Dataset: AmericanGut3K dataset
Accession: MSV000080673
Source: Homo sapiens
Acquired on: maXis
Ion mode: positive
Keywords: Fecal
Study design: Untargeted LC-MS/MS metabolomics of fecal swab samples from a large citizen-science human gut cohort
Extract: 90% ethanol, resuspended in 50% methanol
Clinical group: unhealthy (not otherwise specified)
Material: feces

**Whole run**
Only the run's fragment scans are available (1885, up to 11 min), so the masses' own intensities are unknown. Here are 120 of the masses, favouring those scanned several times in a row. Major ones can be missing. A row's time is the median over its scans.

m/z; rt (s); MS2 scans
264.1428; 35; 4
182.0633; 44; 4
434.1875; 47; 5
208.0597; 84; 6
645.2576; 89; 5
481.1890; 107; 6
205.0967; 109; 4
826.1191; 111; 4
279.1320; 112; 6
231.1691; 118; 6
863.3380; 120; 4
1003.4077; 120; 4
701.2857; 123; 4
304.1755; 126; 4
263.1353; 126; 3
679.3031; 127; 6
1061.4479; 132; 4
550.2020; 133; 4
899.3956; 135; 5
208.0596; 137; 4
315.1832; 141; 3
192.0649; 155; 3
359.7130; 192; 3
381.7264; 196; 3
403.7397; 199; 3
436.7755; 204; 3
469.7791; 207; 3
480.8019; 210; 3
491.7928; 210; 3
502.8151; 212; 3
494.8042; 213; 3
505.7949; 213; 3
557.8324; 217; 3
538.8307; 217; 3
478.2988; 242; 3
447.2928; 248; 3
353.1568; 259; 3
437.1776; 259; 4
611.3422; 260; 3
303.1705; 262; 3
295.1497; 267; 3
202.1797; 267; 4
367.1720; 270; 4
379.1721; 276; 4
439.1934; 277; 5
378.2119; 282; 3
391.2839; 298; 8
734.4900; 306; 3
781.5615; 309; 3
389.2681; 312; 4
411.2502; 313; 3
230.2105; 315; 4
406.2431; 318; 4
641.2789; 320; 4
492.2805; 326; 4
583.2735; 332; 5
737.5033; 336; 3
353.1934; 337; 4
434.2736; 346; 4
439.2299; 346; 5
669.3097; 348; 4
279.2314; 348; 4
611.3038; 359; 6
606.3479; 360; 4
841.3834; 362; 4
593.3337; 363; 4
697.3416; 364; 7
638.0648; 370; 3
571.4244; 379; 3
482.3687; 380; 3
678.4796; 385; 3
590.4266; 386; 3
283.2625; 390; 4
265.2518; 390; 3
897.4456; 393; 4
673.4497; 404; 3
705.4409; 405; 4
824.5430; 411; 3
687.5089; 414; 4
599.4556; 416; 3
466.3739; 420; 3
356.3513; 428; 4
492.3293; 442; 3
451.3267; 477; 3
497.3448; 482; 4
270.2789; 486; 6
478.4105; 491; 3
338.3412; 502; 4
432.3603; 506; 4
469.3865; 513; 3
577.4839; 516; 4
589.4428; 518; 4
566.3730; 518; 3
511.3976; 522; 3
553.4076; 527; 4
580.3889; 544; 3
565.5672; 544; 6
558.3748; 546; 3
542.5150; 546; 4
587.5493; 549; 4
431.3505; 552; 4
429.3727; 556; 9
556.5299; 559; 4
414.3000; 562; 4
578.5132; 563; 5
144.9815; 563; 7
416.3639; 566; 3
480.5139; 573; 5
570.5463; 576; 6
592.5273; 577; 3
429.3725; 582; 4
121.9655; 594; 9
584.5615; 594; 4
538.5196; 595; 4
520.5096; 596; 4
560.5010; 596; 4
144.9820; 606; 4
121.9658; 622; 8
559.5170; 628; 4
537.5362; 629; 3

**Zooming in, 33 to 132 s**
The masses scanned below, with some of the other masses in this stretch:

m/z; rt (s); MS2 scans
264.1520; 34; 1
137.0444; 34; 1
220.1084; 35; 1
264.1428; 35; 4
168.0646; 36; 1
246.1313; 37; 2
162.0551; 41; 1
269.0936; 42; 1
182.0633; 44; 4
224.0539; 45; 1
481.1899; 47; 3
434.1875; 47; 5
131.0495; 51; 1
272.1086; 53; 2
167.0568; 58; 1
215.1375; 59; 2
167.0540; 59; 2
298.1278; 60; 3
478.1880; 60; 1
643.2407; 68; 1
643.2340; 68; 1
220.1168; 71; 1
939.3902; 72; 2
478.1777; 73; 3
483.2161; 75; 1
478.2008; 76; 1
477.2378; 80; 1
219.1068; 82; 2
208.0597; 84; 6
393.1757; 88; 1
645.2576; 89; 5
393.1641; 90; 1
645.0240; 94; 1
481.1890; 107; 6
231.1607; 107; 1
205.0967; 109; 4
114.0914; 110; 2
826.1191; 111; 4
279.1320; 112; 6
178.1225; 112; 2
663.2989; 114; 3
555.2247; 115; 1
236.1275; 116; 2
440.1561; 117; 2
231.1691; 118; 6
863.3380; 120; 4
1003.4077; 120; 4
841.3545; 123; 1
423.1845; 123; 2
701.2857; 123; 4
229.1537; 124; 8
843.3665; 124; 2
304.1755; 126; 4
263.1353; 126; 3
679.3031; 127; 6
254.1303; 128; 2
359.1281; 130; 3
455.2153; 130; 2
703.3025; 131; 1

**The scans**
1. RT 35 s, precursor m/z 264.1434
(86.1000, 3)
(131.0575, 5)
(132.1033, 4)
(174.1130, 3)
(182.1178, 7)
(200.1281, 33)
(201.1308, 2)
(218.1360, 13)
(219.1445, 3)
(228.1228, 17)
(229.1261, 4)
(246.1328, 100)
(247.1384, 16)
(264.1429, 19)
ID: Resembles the [M+H]+ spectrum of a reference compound (CC(C)CC(NC(C=O)C(O)C(O)C(O)CO)C(=O)O, m/z 294.1547); the precursor differs by -CH2O. So [M+H]+ of C11H21NO6. The scaffold is a hypothesis.
Annotated peaks: m/z 174.1130 C8H16NO3+ (C3H6O3 lost); m/z 182.1178 C10H16NO2+; m/z 200.1281 C10H18NO3+ (CH2O2 + H2O lost); m/z 228.1228 C11H18NO4+ (2 H2O lost); m/z 246.1328 C11H20NO5+ (H2O lost); m/z 264.1429 C11H22NO6+ (precursor)

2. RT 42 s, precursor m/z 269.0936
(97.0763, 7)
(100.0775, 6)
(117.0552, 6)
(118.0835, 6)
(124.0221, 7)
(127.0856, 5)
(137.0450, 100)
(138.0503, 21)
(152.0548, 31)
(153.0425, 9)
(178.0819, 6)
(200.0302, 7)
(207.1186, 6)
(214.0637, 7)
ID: Small ions: 117.0552 C5H9O3+, 97.0763 C5H9N2+.

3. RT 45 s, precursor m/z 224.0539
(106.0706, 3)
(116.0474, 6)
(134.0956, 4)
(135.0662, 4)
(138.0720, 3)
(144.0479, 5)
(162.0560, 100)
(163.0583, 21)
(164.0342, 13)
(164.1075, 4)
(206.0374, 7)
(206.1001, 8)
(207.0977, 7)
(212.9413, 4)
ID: Ion formula C10H10NO5+; adduct and structure open. This scan alone may not settle the call.

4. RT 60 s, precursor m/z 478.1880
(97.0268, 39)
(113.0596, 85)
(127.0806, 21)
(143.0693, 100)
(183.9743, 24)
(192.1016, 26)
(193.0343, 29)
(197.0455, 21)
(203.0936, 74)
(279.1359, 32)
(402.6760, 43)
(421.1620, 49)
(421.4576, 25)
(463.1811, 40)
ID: Unassigned.

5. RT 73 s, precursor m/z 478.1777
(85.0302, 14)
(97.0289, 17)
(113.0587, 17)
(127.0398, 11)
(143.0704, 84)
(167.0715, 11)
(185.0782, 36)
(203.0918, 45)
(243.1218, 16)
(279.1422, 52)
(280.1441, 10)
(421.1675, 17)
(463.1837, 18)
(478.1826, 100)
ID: Small ions: 143.0704 C7H11O3+, 127.0398 C6H7O3+, 97.0289 C5H5O2+.

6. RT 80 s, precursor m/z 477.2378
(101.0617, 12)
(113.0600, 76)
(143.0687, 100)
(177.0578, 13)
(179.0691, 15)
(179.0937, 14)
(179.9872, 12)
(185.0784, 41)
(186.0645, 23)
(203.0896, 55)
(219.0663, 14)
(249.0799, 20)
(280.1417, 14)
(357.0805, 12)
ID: Small ions: 113.0600 C6H9O2+.

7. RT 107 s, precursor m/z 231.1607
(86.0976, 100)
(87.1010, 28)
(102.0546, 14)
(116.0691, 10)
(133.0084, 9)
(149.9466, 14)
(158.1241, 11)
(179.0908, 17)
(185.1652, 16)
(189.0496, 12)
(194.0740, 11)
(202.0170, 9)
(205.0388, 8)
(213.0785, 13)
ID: Unknown.

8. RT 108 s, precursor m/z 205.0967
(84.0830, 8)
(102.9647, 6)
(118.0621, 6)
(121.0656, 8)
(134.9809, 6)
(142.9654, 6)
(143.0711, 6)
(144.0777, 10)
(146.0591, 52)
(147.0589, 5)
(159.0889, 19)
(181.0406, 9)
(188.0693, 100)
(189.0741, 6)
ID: [M+H]+ of Tryptophan (C11H12N2O2); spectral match. NC(Cc1c[nH]c2ccccc12)C(=O)O The isomer O=C(O)CNCc1c[nH]c2ccccc12 fits about as well.
Annotated peaks: m/z 146.0591 C9H8NO+ (C2H5NO lost); m/z 188.0693 C11H10NO2+ (NH3 lost)

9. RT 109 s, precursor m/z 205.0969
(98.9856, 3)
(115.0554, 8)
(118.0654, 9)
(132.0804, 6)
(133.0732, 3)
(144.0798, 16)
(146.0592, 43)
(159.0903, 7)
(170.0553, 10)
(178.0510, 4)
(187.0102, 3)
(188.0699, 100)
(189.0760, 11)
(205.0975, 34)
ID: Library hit: Tryptophan; C11H12N2O2; [M+H]+; NC(Cc1c[nH]c2ccccc12)C(=O)O. The spectrum does not separate it from O=C(O)CNCc1c[nH]c2ccccc12.
Annotated peaks: m/z 118.0654 C8H8N+ (C3H5NO2 lost); m/z 132.0804 C9H10N+ (C2H3NO2 lost); m/z 144.0798 C10H10N+ (CH3NO2 lost); m/z 146.0592 C9H8NO+ (C2H5NO lost); m/z 159.0903 C10H11N2+ (CH2O2 lost); m/z 188.0699 C11H10NO2+ (NH3 lost); m/z 205.0975 C11H13N2O2+ (precursor)

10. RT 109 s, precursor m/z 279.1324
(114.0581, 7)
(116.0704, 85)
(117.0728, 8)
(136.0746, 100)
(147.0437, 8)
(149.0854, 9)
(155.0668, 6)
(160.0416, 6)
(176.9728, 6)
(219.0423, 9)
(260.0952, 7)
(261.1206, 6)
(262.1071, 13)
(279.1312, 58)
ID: Precursor loses NH3 to 262.1071. Tentative formulas, best first: C14H19N2O4+ 0.88. The first would be C14H18N2O4 as [M+H]+. Assuming C14H19N2O4+: fragments: 262.1071 C14H16NO4+, 147.0437 C9H7O2+, 136.0746 C8H10NO+, 116.0704 C5H10NO2+. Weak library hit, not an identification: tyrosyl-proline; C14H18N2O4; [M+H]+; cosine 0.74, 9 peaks.

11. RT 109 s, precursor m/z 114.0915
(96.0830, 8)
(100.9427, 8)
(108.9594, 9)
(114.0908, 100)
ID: Tentative composition C6H12NO+.

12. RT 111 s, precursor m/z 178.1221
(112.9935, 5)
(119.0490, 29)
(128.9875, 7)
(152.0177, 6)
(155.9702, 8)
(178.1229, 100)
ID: Ion formula C11H16NO+; adduct and structure open. Confidence 0.97.
Annotated peaks: m/z 119.0490 C8H7O+ (C3H9N lost); m/z 178.1229 C11H16NO+ (precursor)

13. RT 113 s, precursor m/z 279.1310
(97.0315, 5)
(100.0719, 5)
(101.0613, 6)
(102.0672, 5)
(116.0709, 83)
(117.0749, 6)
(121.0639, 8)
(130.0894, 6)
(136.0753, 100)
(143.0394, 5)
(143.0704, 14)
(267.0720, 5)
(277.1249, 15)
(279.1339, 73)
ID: Small ions: 143.0704 C7H11O3+, 116.0709 C5H10NO2+.

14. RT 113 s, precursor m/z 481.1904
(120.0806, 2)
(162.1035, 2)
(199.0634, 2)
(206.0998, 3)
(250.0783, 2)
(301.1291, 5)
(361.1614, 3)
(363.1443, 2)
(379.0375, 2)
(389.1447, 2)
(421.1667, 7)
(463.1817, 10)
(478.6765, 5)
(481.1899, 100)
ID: Precursor loses H2O to 463.1817, C6H12O6 to 301.1291. Small ions: 120.0806 C8H10N+. Possible markers: 120.0806 (phenylalanine immonium).

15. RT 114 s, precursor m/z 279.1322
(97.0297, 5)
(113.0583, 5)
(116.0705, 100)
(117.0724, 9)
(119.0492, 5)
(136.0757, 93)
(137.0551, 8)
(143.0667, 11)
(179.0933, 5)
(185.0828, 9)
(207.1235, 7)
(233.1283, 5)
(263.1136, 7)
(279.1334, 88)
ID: Tentative: tyrosyl-proline (C14H18N2O4, [M+H]+), NC(Cc1ccc(O)cc1)C(=O)N1CCCC1C(=O)O, or a close isomer.
Annotated peaks: m/z 116.0705 C5H10NO2+; m/z 119.0492 C8H7O+; m/z 136.0757 C8H10NO+; m/z 279.1334 C14H19N2O4+ (precursor)

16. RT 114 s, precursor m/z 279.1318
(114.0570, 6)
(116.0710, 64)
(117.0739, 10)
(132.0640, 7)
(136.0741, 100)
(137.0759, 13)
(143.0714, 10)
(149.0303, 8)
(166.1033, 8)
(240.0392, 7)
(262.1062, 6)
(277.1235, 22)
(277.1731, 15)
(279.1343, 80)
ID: Ion formula C14H19N2O4+; adduct and structure open. This scan alone may not settle the call.

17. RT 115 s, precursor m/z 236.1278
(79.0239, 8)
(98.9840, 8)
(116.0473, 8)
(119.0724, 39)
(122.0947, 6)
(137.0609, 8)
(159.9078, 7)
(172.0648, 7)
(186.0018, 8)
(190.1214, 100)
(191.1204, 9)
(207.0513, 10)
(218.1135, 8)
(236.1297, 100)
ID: Precursor loses CH2O2 to 190.1214. Tentative formulas, best first: C13H18NO3+ 0.94. The first would be C13H17NO3 as [M+H]+.

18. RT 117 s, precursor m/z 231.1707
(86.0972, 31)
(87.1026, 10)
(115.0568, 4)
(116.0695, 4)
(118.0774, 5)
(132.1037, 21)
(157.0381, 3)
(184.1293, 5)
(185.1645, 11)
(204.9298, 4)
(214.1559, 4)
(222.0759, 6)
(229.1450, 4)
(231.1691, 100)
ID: Ion formula C11H23N2O3+; adduct and structure open. This scan alone may not settle the call.

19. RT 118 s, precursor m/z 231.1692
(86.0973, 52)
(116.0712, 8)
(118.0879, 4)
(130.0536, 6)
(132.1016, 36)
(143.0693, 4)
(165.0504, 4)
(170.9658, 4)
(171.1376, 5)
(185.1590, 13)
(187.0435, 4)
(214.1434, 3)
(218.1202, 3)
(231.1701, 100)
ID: C11H23N2O3+; most likely C11H22N2O3 as [M+H]+. No structure assigned. Confidence 0.91. Class: Carboxylic acids and derivatives. This scan alone may not settle the call.
Annotated peaks: m/z 86.0973 C5H12N+; m/z 116.0712 C5H10NO2+; m/z 132.1016 C6H14NO2+ (C5H9NO lost); m/z 143.0693 C7H11O3+ (C4H12N2 lost); m/z 171.1376 C10H19O2+ (CH4N2O lost); m/z 214.1434 C11H20NO3+ (NH3 lost); m/z 231.1701 C11H23N2O3+ (precursor)
Ranked candidates for C11H22N2O3 [M+H]+: Valylleucine, CC(C)CC(NC(=O)C(N)C(C)C)C(=O)O 0.07; ValylIsoleucine, CCC(C)C(NC(=O)C(N)C(C)C)C(=O)O 0.06; Leucylvaline, CC(C)CC(N)C(=O)NC(C(=O)O)C(C)C 0.05; CCCCNCC(=O)NC(C(=O)O)C(C)C 0.03; 2-(5-aminopentanoylamino)-4-methylpentanoic acid, CC(C)CC(NC(=O)CCCCN)C(=O)O 0.03; something else 0.76

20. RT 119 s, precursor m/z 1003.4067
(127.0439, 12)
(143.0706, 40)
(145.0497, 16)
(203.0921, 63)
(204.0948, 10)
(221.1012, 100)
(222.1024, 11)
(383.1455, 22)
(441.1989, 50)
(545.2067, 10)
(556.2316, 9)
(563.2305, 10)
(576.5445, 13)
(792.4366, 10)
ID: Small ions: 143.0706 C7H11O3+.

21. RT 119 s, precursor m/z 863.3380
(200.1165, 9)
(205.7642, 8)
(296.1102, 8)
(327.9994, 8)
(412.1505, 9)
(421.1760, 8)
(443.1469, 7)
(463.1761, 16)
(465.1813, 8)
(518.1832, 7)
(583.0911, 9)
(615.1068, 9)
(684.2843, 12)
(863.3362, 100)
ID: Tentative composition C33H60NaO24+. This ion alone may not settle the call. Confidence 0.63.
Annotated peaks: m/z 200.1165 C12H17NaO+•; m/z 863.3362 C33H60NaO24+ (precursor)

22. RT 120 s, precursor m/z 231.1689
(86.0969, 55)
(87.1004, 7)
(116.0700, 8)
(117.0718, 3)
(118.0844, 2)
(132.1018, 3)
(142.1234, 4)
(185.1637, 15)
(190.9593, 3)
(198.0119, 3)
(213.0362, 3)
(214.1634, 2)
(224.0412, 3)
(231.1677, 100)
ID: Precursor loses CH2O2 to 185.1637. Tentative formulas, best first: C11H23N2O3+ 0.59. The first would be C11H22N2O3 as [M+H]+. Assuming C11H23N2O3+: assigned product ions: 185.1637 C10H21N2O+, 142.1234 C8H16NO+, 132.1018 C6H14NO2+, 116.0700 C5H10NO2+, 86.0969 C5H12N+. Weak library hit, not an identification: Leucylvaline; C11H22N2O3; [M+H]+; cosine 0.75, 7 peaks.

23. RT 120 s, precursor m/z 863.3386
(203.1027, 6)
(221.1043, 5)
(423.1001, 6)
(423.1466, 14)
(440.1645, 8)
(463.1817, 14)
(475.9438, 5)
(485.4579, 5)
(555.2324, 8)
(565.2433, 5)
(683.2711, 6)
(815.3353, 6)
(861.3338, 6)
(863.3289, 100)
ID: Tentative composition C33H60NaO24+. This ion alone may not settle the call. Confidence 0.65.
Annotated peaks: m/z 203.1027 C11H16NaO2+; m/z 463.1817 C20H31O12+; m/z 565.2433 C23H42NaO14+; m/z 683.2711 C27H48NaO18+; m/z 863.3289 C33H60NaO24+ (precursor)

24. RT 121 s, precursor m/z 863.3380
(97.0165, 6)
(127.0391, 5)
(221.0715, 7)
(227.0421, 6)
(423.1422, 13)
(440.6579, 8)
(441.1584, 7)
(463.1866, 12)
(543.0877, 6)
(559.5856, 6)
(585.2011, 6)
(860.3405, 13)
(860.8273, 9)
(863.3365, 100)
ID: Tentative composition C33H60NaO24+. This ion alone may not settle the call.

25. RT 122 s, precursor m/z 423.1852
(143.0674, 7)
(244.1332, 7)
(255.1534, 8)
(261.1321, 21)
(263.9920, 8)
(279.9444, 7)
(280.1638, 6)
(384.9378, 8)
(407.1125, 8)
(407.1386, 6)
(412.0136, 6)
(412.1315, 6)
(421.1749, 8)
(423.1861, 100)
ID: Tentative composition C18H31O11+. This ion alone may not settle the call.

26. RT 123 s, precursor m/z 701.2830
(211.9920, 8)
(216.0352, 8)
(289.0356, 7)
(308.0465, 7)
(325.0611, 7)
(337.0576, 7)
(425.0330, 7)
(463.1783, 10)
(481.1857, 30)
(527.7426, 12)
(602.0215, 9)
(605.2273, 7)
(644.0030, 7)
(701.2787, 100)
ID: C27H50NaO19+; most likely C27H50O19 as [M+Na]+. No structure assigned. This ion alone may not settle the call. Confidence 0.75.
Annotated peaks: m/z 289.0356 C14H9O7+; m/z 463.1783 C18H32NaO12+; m/z 481.1857 C18H34NaO13+; m/z 701.2787 C27H50NaO19+ (precursor)

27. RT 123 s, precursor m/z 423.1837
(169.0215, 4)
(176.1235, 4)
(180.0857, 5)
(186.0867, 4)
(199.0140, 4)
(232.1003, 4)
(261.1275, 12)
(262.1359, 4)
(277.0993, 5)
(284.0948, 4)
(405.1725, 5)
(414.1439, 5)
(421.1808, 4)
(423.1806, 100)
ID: Precursor loses H2O to 405.1725.

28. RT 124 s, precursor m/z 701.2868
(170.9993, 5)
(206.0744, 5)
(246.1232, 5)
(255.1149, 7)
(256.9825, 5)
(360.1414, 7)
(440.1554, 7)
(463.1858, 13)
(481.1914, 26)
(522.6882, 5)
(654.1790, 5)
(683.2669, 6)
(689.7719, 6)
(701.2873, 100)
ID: Tentative composition C27H50NaO19+. This ion alone may not settle the call.

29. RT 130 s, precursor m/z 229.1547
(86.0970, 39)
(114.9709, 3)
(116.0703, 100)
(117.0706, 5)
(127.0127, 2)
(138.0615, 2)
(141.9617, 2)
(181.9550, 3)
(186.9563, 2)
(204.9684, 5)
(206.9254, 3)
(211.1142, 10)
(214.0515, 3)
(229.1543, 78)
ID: C11H21N2O3+; most likely C11H20N2O3 as [M+H]+. No structure assigned. Confidence 0.96.
Annotated peaks: m/z 86.0970 C5H12N+; m/z 116.0703 C5H10NO2+; m/z 117.0706 C9H9+; m/z 229.1543 C11H21N2O3+ (precursor)
Ranked candidates for C11H20N2O3 [M+H]+: Leucylproline, CC(C)CC(N)C(=O)N1CCCC1C(=O)O 0.34; H-Ile-Pro-OH, CCC(C)C(N)C(=O)N1CCCC1C(=O)O 0.15; something else 0.51

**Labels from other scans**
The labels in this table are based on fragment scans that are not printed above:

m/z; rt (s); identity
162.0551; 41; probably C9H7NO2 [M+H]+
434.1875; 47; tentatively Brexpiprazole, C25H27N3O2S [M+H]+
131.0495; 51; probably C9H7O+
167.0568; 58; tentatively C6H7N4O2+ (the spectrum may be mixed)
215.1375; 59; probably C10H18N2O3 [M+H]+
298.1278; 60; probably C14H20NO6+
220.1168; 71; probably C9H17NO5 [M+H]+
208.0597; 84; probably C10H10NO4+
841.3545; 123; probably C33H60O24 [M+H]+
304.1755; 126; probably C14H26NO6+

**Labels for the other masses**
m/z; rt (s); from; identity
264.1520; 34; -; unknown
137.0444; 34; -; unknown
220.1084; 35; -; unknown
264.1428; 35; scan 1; probably C11H21NO6 [M+H]+
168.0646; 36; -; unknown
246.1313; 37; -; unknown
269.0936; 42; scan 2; unknown
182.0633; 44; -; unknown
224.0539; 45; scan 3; probably C10H10NO5+
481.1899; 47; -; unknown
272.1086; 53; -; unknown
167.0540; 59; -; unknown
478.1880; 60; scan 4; unknown
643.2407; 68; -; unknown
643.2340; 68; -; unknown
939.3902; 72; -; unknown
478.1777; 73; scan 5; unknown
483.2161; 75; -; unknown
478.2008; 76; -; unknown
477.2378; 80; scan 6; unknown
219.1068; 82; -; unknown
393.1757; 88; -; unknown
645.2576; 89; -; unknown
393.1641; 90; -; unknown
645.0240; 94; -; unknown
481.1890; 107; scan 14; unknown
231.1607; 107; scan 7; unknown
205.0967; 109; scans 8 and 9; putatively Tryptophan or an isomer, C11H12N2O2 [M+H]+
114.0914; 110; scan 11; tentatively C6H12NO+
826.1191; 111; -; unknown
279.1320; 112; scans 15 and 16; tentatively tyrosyl-proline or an isomer, C14H18N2O4 [M+H]+
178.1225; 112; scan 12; C11H16NO+
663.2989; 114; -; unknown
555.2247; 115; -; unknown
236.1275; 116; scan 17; unknown
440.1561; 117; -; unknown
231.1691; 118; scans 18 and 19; probably C11H22N2O3 [M+H]+
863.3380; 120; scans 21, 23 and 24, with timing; probably [M+Na]+ of the molecule that gives 841.3545 (C33H60O24)
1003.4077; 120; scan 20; unknown
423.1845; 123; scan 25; tentatively C18H31O11+, in a PEG-type series, so probably a contaminant
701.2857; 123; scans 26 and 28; probably C27H50O19 [M+Na]+
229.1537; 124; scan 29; probably C11H20N2O3 [M+H]+
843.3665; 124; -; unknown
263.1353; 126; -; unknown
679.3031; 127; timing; probably [M+H]+ of the molecule that gives 701.2857 (C27H50O19)
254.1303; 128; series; probably an ethoxylated polymer, one of a series 44.026 Da apart in neutral mass
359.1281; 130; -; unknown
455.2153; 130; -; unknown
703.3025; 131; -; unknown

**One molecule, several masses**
- At 123 s, 2 masses probably come from one molecule, C33H60O24: 841.3545 [M+H]+ and 863.3380 [M+Na]+.
- At 123 s, 2 masses probably come from one molecule, C27H50O19: 701.2857 [M+Na]+ and 679.3031 [M+H]+.